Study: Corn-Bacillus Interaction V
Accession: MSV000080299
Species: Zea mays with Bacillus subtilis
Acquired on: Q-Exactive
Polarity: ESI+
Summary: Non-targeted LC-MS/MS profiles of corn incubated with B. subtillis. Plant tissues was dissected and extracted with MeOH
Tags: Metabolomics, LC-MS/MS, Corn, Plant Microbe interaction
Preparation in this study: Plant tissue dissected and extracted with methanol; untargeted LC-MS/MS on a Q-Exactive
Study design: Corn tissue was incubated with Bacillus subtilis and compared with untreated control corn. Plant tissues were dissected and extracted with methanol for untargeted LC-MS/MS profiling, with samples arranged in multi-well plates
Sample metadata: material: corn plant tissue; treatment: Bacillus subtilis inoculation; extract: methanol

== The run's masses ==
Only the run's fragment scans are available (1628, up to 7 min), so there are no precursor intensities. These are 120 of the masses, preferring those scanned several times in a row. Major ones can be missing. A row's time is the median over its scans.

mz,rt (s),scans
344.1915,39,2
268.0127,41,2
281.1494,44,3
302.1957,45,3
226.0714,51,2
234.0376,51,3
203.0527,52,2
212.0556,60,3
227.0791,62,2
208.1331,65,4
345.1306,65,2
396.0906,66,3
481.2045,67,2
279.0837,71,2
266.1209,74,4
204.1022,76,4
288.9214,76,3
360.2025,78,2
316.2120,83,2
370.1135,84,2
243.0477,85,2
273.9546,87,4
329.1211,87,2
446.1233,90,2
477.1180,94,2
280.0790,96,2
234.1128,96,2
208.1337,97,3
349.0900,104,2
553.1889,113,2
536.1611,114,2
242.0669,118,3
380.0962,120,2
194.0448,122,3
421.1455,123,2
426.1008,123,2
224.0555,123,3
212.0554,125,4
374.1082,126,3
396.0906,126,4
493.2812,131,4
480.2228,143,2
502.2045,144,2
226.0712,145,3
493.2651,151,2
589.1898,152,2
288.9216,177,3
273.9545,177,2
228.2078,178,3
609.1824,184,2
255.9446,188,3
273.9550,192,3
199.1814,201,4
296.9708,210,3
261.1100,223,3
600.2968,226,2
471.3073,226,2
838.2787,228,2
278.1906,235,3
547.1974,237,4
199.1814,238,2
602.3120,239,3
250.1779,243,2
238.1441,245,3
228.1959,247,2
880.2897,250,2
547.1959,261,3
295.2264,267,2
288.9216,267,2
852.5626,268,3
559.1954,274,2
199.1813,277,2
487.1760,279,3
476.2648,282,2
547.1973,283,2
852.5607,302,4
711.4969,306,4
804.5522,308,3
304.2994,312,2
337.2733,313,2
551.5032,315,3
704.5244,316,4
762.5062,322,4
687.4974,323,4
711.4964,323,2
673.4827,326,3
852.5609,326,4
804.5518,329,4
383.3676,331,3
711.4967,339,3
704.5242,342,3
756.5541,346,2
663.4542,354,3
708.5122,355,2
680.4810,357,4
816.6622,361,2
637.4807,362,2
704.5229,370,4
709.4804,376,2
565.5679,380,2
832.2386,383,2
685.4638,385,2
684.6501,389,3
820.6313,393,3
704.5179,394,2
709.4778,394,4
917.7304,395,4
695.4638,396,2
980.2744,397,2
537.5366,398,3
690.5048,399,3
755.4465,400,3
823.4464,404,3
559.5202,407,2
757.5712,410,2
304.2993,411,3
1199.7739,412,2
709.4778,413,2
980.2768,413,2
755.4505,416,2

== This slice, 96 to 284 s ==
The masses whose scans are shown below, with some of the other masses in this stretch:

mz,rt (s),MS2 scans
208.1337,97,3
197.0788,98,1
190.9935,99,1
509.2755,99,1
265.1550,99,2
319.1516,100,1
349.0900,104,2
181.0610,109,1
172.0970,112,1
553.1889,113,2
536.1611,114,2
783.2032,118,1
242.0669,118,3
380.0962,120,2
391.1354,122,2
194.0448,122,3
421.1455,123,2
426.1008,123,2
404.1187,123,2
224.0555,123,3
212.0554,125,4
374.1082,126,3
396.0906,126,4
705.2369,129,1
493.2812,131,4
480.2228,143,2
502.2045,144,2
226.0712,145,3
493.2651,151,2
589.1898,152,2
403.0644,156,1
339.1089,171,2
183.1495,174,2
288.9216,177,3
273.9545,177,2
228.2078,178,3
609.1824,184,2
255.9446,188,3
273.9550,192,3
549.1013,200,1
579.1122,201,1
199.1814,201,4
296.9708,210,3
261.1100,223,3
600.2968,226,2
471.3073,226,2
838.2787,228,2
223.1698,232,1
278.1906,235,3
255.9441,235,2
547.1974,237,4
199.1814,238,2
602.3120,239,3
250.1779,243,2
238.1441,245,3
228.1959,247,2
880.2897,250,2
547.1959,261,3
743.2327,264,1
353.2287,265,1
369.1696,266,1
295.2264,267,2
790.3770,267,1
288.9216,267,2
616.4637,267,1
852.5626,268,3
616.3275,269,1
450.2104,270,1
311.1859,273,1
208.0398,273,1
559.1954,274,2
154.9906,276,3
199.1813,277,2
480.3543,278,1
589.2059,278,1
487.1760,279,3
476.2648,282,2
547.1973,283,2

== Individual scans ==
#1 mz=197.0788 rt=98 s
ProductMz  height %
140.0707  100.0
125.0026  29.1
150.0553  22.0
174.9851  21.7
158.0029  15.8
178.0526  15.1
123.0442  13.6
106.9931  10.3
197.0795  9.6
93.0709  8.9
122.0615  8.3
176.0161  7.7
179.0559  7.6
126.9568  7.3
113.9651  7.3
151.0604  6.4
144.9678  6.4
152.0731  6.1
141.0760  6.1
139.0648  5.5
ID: Ion formula probably C8H14NaO4+. The call may need more than this one scan. Some main peaks are unassigned, so the spectrum may be mixed.

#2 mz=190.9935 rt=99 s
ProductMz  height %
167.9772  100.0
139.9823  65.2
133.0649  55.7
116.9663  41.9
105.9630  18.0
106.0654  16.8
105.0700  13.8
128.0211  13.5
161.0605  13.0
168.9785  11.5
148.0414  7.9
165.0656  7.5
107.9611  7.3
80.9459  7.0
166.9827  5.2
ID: Likely inorganic or metal-containing ion. Estimated probability 0.80.

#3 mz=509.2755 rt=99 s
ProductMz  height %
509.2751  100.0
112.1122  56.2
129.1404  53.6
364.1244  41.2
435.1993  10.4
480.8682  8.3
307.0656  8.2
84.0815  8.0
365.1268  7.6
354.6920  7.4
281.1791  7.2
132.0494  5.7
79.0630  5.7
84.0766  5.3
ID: The ion is C28H37N4O5+. This scan alone may not settle the call.

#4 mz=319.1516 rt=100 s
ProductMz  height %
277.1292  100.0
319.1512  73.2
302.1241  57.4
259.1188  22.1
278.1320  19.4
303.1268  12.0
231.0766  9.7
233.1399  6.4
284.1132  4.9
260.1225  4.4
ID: Ion formula probably C14H19N6O3+. Estimated probability 0.77.
Annotated peaks:
  231.0766 = C12H11N2O3+ (C2H8N4 lost)
  233.1399 = C12H17N4O+ (C2H2N2O2 lost)
  259.1188 = C13H15N4O2+ (CH4N2O lost)
  277.1292 = C13H17N4O3+ (CH2N2 lost)
  284.1132 = C14H14N5O2+ (H2O + NH3 lost)
  302.1241 = C14H16N5O3+ (NH3 lost)
  319.1512 = C14H19N6O3+ precursor

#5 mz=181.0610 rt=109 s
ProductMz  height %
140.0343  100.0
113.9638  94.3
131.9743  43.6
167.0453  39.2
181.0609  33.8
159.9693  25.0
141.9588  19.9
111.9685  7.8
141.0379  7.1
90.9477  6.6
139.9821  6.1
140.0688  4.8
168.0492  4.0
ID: The ion is C8H9N2O3+. Some main peaks are unassigned, so the spectrum may be mixed.

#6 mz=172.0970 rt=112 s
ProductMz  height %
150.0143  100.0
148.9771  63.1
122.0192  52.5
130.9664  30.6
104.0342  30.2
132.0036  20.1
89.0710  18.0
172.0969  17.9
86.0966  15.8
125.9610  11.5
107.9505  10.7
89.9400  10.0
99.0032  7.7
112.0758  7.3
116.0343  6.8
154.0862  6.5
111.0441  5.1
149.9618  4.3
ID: Ion C8H14NO3+, likely [M+H]+ of C8H13NO3; structure open. Some main peaks are unassigned, so the spectrum may be mixed.

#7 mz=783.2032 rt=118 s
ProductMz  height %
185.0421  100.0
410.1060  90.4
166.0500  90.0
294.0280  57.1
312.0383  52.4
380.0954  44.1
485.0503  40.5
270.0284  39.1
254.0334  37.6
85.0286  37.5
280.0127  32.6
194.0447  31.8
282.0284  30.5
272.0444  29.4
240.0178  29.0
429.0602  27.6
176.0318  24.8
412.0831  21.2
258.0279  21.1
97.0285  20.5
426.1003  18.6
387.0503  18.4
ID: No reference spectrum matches. No formula scored well. By mass alone: 97.0285 C5H5O2+, 85.0286 C4H5O2+.

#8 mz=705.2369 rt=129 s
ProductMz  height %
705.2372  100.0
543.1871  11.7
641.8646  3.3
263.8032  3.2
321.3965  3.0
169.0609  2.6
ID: Ion formula probably C32H42NaO16+.

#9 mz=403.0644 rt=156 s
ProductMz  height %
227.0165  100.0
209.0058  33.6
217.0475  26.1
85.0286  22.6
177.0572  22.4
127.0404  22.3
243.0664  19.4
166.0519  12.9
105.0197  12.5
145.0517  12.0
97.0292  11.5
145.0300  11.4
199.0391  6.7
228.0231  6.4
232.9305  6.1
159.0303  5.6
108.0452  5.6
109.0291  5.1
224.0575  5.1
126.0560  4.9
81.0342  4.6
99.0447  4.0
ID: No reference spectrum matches. No formula scored well. By mass alone: 109.0291 C6H5O2+, 108.0452 C6H6NO+, 97.0292 C5H5O2+, 85.0286 C4H5O2+.

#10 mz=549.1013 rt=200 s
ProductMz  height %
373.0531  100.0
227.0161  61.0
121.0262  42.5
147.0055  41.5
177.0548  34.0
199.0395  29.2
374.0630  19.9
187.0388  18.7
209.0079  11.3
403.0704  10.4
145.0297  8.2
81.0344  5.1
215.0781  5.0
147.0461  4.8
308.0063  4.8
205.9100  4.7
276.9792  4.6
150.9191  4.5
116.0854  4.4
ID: Ion C26H22NaO12+, likely [M+Na]+ of C26H22O12; structure open. Estimated probability 0.75.
Annotated peaks:
  81.0344 = C5H5O+
  121.0262 = C5H6NaO2+
  147.0055 = C6H4NaO3+
  177.0548 = C10H9O3+
  187.0388 = C11H7O3+
  199.0395 = C12H7O3+
  209.0079 = C9H5O6+
  227.0161 = C7H8NaO7+
  276.9792 = C6H6NaO11+
  373.0531 = C16H14NaO9+

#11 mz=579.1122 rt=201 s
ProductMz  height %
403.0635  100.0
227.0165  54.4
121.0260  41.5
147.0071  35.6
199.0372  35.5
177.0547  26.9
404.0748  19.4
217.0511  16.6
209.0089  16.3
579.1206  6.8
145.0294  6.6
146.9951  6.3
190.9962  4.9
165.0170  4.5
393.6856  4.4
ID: Ion formula probably C27H24NaO13+. Estimated probability 0.51.
Annotated peaks:
  121.0260 = C5H6NaO2+
  145.0294 = C9H5O2+
  177.0547 = C10H9O3+
  190.9962 = C7H4NaO5+
  199.0372 = C10H8NaO3+
  209.0089 = C9H5O6+
  227.0165 = C7H8NaO7+
  403.0635 = C17H16NaO10+
  404.0748 = C19H16O10+•

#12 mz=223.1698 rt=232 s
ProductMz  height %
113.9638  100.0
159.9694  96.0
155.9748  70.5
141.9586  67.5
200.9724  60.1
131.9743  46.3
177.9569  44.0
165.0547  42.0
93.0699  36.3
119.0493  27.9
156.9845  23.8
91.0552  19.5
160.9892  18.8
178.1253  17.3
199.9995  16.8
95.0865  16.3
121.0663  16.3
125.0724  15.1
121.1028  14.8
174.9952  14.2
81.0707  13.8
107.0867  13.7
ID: Ion formula probably C14H23O2+. Some main peaks are unassigned, so the spectrum may be mixed.

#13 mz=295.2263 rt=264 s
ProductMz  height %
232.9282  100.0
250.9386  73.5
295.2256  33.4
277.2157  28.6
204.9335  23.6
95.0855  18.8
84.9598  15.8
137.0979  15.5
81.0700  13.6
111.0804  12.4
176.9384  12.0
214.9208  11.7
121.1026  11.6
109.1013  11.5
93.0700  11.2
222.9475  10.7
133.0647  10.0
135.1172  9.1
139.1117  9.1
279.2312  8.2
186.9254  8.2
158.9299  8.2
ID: Ion formula probably C18H31O3+. Some main peaks are unassigned, so the spectrum may be mixed.

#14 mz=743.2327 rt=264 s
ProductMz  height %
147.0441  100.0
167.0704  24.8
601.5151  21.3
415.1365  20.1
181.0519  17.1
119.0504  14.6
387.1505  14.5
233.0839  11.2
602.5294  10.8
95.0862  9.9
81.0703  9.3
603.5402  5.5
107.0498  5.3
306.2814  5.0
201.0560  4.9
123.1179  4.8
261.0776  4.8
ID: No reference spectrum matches. No formula scored well. By mass alone: 107.0498 C7H7O+, 95.0862 C7H11+, 81.0703 C6H9+.

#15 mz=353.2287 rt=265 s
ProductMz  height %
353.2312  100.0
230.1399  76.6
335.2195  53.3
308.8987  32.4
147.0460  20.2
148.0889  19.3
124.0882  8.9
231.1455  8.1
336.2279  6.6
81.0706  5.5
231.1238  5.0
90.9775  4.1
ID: Ion formula probably C18H34NaO5+.

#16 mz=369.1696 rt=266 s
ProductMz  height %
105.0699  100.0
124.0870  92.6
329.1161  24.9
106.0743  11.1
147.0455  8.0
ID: Ion formula probably C22H25O5+. Another ion of the same compound would help confirm this.

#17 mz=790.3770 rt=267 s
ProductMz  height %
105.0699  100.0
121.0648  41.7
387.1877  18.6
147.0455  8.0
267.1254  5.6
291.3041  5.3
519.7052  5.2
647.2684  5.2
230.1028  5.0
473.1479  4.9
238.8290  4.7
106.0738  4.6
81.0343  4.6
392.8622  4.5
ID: Ion formula probably C44H56NO12+. Another ion of the same compound would help confirm this. Estimated probability 0.54.
Annotated peaks:
  81.0343 = C5H5O+
  105.0699 = C8H9+
  121.0648 = C8H9O+
  230.1028 = C10H16NO5+
  291.3041 = C21H39+
  387.1877 = C15H31O11+

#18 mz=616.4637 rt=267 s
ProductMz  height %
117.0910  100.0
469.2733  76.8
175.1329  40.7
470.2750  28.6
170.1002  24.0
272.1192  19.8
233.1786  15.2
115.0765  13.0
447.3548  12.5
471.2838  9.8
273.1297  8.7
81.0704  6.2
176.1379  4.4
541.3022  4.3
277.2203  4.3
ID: Likely PPG (10), CC(O)COC(C)COC(C)COC(C)COC(C)COC(C)COC(C)COC(C)COC(C)COC(C)CO (C30H62O11, [M+NH4]+).

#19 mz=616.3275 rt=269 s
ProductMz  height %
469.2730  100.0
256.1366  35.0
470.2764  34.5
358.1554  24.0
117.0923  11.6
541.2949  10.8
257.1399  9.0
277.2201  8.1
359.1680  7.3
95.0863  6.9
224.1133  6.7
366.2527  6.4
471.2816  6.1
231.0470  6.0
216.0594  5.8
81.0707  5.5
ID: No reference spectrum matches. No formula scored well. Losses from the precursor: C2H5NO2 to 541.2949. By mass alone: 95.0863 C7H11+, 81.0707 C6H9+.

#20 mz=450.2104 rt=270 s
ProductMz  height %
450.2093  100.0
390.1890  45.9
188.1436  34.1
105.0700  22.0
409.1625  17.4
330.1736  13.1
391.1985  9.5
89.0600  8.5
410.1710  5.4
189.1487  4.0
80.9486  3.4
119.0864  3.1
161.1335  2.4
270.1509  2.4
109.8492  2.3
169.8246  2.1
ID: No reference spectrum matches. No formula scored well. Losses from the precursor: C2H4O2 to 390.1890. By mass alone: 119.0864 C9H11+, 105.0700 C8H9+, 89.0600 C4H9O2+.

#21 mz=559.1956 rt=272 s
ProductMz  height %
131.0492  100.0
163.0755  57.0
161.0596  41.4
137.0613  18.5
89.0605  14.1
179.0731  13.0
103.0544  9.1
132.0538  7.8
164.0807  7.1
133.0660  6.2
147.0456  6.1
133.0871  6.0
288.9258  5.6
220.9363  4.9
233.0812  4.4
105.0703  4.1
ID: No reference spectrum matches. No formula scored well. By mass alone: 103.0544 C8H7+, 89.0605 C4H9O2+.

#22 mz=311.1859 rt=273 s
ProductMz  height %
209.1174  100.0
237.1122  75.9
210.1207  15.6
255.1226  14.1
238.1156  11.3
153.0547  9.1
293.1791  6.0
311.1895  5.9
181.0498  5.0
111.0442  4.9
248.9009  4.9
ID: Ion formula probably C17H27O5+. Estimated probability 0.58.
Annotated peaks:
  111.0442 = C6H7O2+
  153.0547 = C8H9O3+
  181.0498 = C9H9O4+
  209.1174 = C12H17O3+
  237.1122 = C13H17O4+ (C4H10O lost)
  255.1226 = C13H19O5+ (C4H8 lost)

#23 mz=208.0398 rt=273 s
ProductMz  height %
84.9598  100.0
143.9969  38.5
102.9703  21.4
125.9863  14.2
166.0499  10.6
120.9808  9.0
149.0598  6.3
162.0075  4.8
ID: Likely calcium adduct ion: CaC7H10N3O2+. Estimated probability 0.80.

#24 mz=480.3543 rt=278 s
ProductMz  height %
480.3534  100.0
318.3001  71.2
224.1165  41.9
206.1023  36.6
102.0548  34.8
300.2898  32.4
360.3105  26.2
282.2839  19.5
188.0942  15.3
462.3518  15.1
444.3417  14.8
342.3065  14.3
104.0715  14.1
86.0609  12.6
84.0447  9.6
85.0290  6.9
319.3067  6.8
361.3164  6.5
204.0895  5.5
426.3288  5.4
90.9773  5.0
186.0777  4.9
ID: Ion C24H50NO8+, likely [M+H]+ of C24H49NO8; structure open. This scan alone may not settle the call. Estimated probability 0.90.
Annotated peaks:
  84.0447 = C4H6NO+
  85.0290 = C4H5O2+
  86.0609 = C4H8NO+
  102.0548 = C4H8NO2+
  104.0715 = C4H10NO2+
  206.1023 = C8H16NO5+
  300.2898 = C18H38NO2+
  318.3001 = C18H40NO3+
  360.3105 = C20H42NO4+
  480.3534 = C24H50NO8+ precursor

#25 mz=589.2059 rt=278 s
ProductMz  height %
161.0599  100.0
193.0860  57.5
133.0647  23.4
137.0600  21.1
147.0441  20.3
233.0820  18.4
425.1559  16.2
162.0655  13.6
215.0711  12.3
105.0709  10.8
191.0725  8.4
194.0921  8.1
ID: Ion formula probably C31H34NaO10+. Estimated probability 0.58.
Annotated peaks:
  105.0709 = C8H9+
  133.0647 = C9H9O+
  137.0600 = C8H9O2+
  147.0441 = C9H7O2+
  161.0599 = C10H9O2+
  193.0860 = C11H13O3+
  215.0711 = C13H11O3+
  233.0820 = C13H13O4+
  425.1559 = C22H26NaO7+

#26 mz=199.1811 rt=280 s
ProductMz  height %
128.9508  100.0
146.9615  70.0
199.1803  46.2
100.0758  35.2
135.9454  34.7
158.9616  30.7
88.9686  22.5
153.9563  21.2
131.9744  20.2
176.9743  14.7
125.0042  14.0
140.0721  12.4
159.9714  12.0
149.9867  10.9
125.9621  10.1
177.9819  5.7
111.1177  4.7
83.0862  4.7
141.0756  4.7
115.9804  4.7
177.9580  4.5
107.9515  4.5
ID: Ion formula probably C11H23N2O+. The call may need more than this one scan. Some main peaks are unassigned, so the spectrum may be mixed.

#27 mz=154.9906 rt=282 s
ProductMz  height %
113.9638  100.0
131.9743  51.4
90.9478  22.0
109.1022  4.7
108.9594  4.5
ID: Likely inorganic or metal-containing ion. Estimated probability 0.80.

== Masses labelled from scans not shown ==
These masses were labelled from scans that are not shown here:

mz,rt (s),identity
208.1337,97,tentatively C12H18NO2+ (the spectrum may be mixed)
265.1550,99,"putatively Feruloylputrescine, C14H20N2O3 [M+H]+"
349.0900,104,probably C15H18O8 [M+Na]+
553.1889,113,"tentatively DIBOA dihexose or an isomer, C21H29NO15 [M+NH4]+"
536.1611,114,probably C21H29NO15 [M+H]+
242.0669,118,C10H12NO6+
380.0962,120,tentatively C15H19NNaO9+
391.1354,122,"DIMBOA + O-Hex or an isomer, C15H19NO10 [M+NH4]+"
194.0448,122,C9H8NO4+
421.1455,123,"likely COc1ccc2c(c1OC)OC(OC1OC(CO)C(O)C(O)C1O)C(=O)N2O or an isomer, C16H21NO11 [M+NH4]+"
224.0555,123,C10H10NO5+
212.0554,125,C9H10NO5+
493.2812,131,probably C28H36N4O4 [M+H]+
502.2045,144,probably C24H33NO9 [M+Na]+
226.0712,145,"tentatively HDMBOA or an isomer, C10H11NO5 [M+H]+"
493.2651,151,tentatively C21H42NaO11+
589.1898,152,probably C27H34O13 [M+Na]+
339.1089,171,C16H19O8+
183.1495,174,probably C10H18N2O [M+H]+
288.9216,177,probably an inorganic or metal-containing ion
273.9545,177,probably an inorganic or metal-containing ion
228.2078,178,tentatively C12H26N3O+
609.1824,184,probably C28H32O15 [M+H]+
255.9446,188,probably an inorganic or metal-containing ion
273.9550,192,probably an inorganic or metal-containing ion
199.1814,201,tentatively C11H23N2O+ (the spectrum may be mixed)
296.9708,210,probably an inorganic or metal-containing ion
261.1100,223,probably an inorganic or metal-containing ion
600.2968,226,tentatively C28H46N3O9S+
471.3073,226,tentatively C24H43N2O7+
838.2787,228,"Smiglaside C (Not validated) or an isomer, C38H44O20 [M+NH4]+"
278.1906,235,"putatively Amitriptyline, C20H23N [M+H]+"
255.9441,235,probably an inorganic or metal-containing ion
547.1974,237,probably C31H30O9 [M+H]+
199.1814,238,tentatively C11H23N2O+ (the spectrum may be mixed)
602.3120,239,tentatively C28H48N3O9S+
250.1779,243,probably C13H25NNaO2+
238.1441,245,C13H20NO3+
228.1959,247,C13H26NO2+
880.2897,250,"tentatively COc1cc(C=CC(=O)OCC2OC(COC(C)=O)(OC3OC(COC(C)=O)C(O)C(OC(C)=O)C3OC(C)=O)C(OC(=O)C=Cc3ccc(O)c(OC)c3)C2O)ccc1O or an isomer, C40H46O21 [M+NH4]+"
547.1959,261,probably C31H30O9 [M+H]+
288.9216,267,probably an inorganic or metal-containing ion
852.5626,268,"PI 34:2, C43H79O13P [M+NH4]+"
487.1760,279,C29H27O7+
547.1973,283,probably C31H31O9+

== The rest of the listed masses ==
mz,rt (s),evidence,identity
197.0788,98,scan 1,tentatively C8H14NaO4+ (the spectrum may be mixed)
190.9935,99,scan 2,probably an inorganic or metal-containing ion
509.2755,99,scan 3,probably C28H37N4O5+
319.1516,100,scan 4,tentatively C14H19N6O3+
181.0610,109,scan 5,probably C8H9N2O3+ (the spectrum may be mixed)
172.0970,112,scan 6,probably C8H13NO3 [M+H]+ (the spectrum may be mixed)
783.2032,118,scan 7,not assigned
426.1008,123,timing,probably [M+Na]+ of the molecule that gives 421.1455 (C16H21NO11)
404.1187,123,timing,probably [M+H]+ of the molecule that gives 421.1455 (C16H21NO11)
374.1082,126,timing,probably [M+H]+ of the molecule that gives 391.1354 (DIMBOA + O-Hex or an isomer)
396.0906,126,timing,probably [M+Na]+ of the molecule that gives 391.1354 (DIMBOA + O-Hex or an isomer)
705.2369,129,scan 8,tentatively C32H42NaO16+
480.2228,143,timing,probably [M+H]+ of the molecule that gives 502.2045 (C24H33NO9)
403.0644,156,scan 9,not assigned
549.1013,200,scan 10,probably C26H22O12 [M+Na]+
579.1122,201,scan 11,tentatively C27H24NaO13+
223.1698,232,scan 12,tentatively C14H23O2+ (the spectrum may be mixed)
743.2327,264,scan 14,not assigned
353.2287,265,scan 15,tentatively C18H34NaO5+
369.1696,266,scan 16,tentatively C22H25O5+
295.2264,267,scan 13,tentatively C18H31O3+ (the spectrum may be mixed)
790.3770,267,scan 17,tentatively C44H56NO12+
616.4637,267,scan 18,"likely PPG (10), C30H62O11 [M+NH4]+, usually a lab contaminant"
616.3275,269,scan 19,not assigned
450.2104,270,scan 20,not assigned
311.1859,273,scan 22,tentatively C17H27O5+
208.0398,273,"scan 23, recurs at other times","probably a calcium adduct ion (perhaps background, or a peak's tail)"
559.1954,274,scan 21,not assigned
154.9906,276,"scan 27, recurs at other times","probably an inorganic or metal-containing ion (perhaps background, or a peak's tail)"
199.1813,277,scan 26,tentatively C11H23N2O+ (the spectrum may be mixed)
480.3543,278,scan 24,probably C24H49NO8 [M+H]+
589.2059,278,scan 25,tentatively C31H34NaO10+
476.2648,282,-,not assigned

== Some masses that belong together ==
- At 122 s, 3 masses probably come from one molecule, DIMBOA + O-Hex or an isomer (C15H19NO10): 391.1354 [M+NH4]+, 374.1082 [M+H]+ and 396.0906 [M+Na]+.
- At 123 s, 3 masses probably come from one molecule, likely COc1ccc2c(c1OC)OC(OC1OC(CO)C(O)C(O)C1O)C(=O)N2O or an isomer (C16H21NO11): 421.1455 [M+NH4]+, 404.1187 [M+H]+ and 426.1008 [M+Na]+.
- At 144 s, 2 masses probably come from one molecule, C24H33NO9: 502.2045 [M+Na]+ and 480.2228 [M+H]+.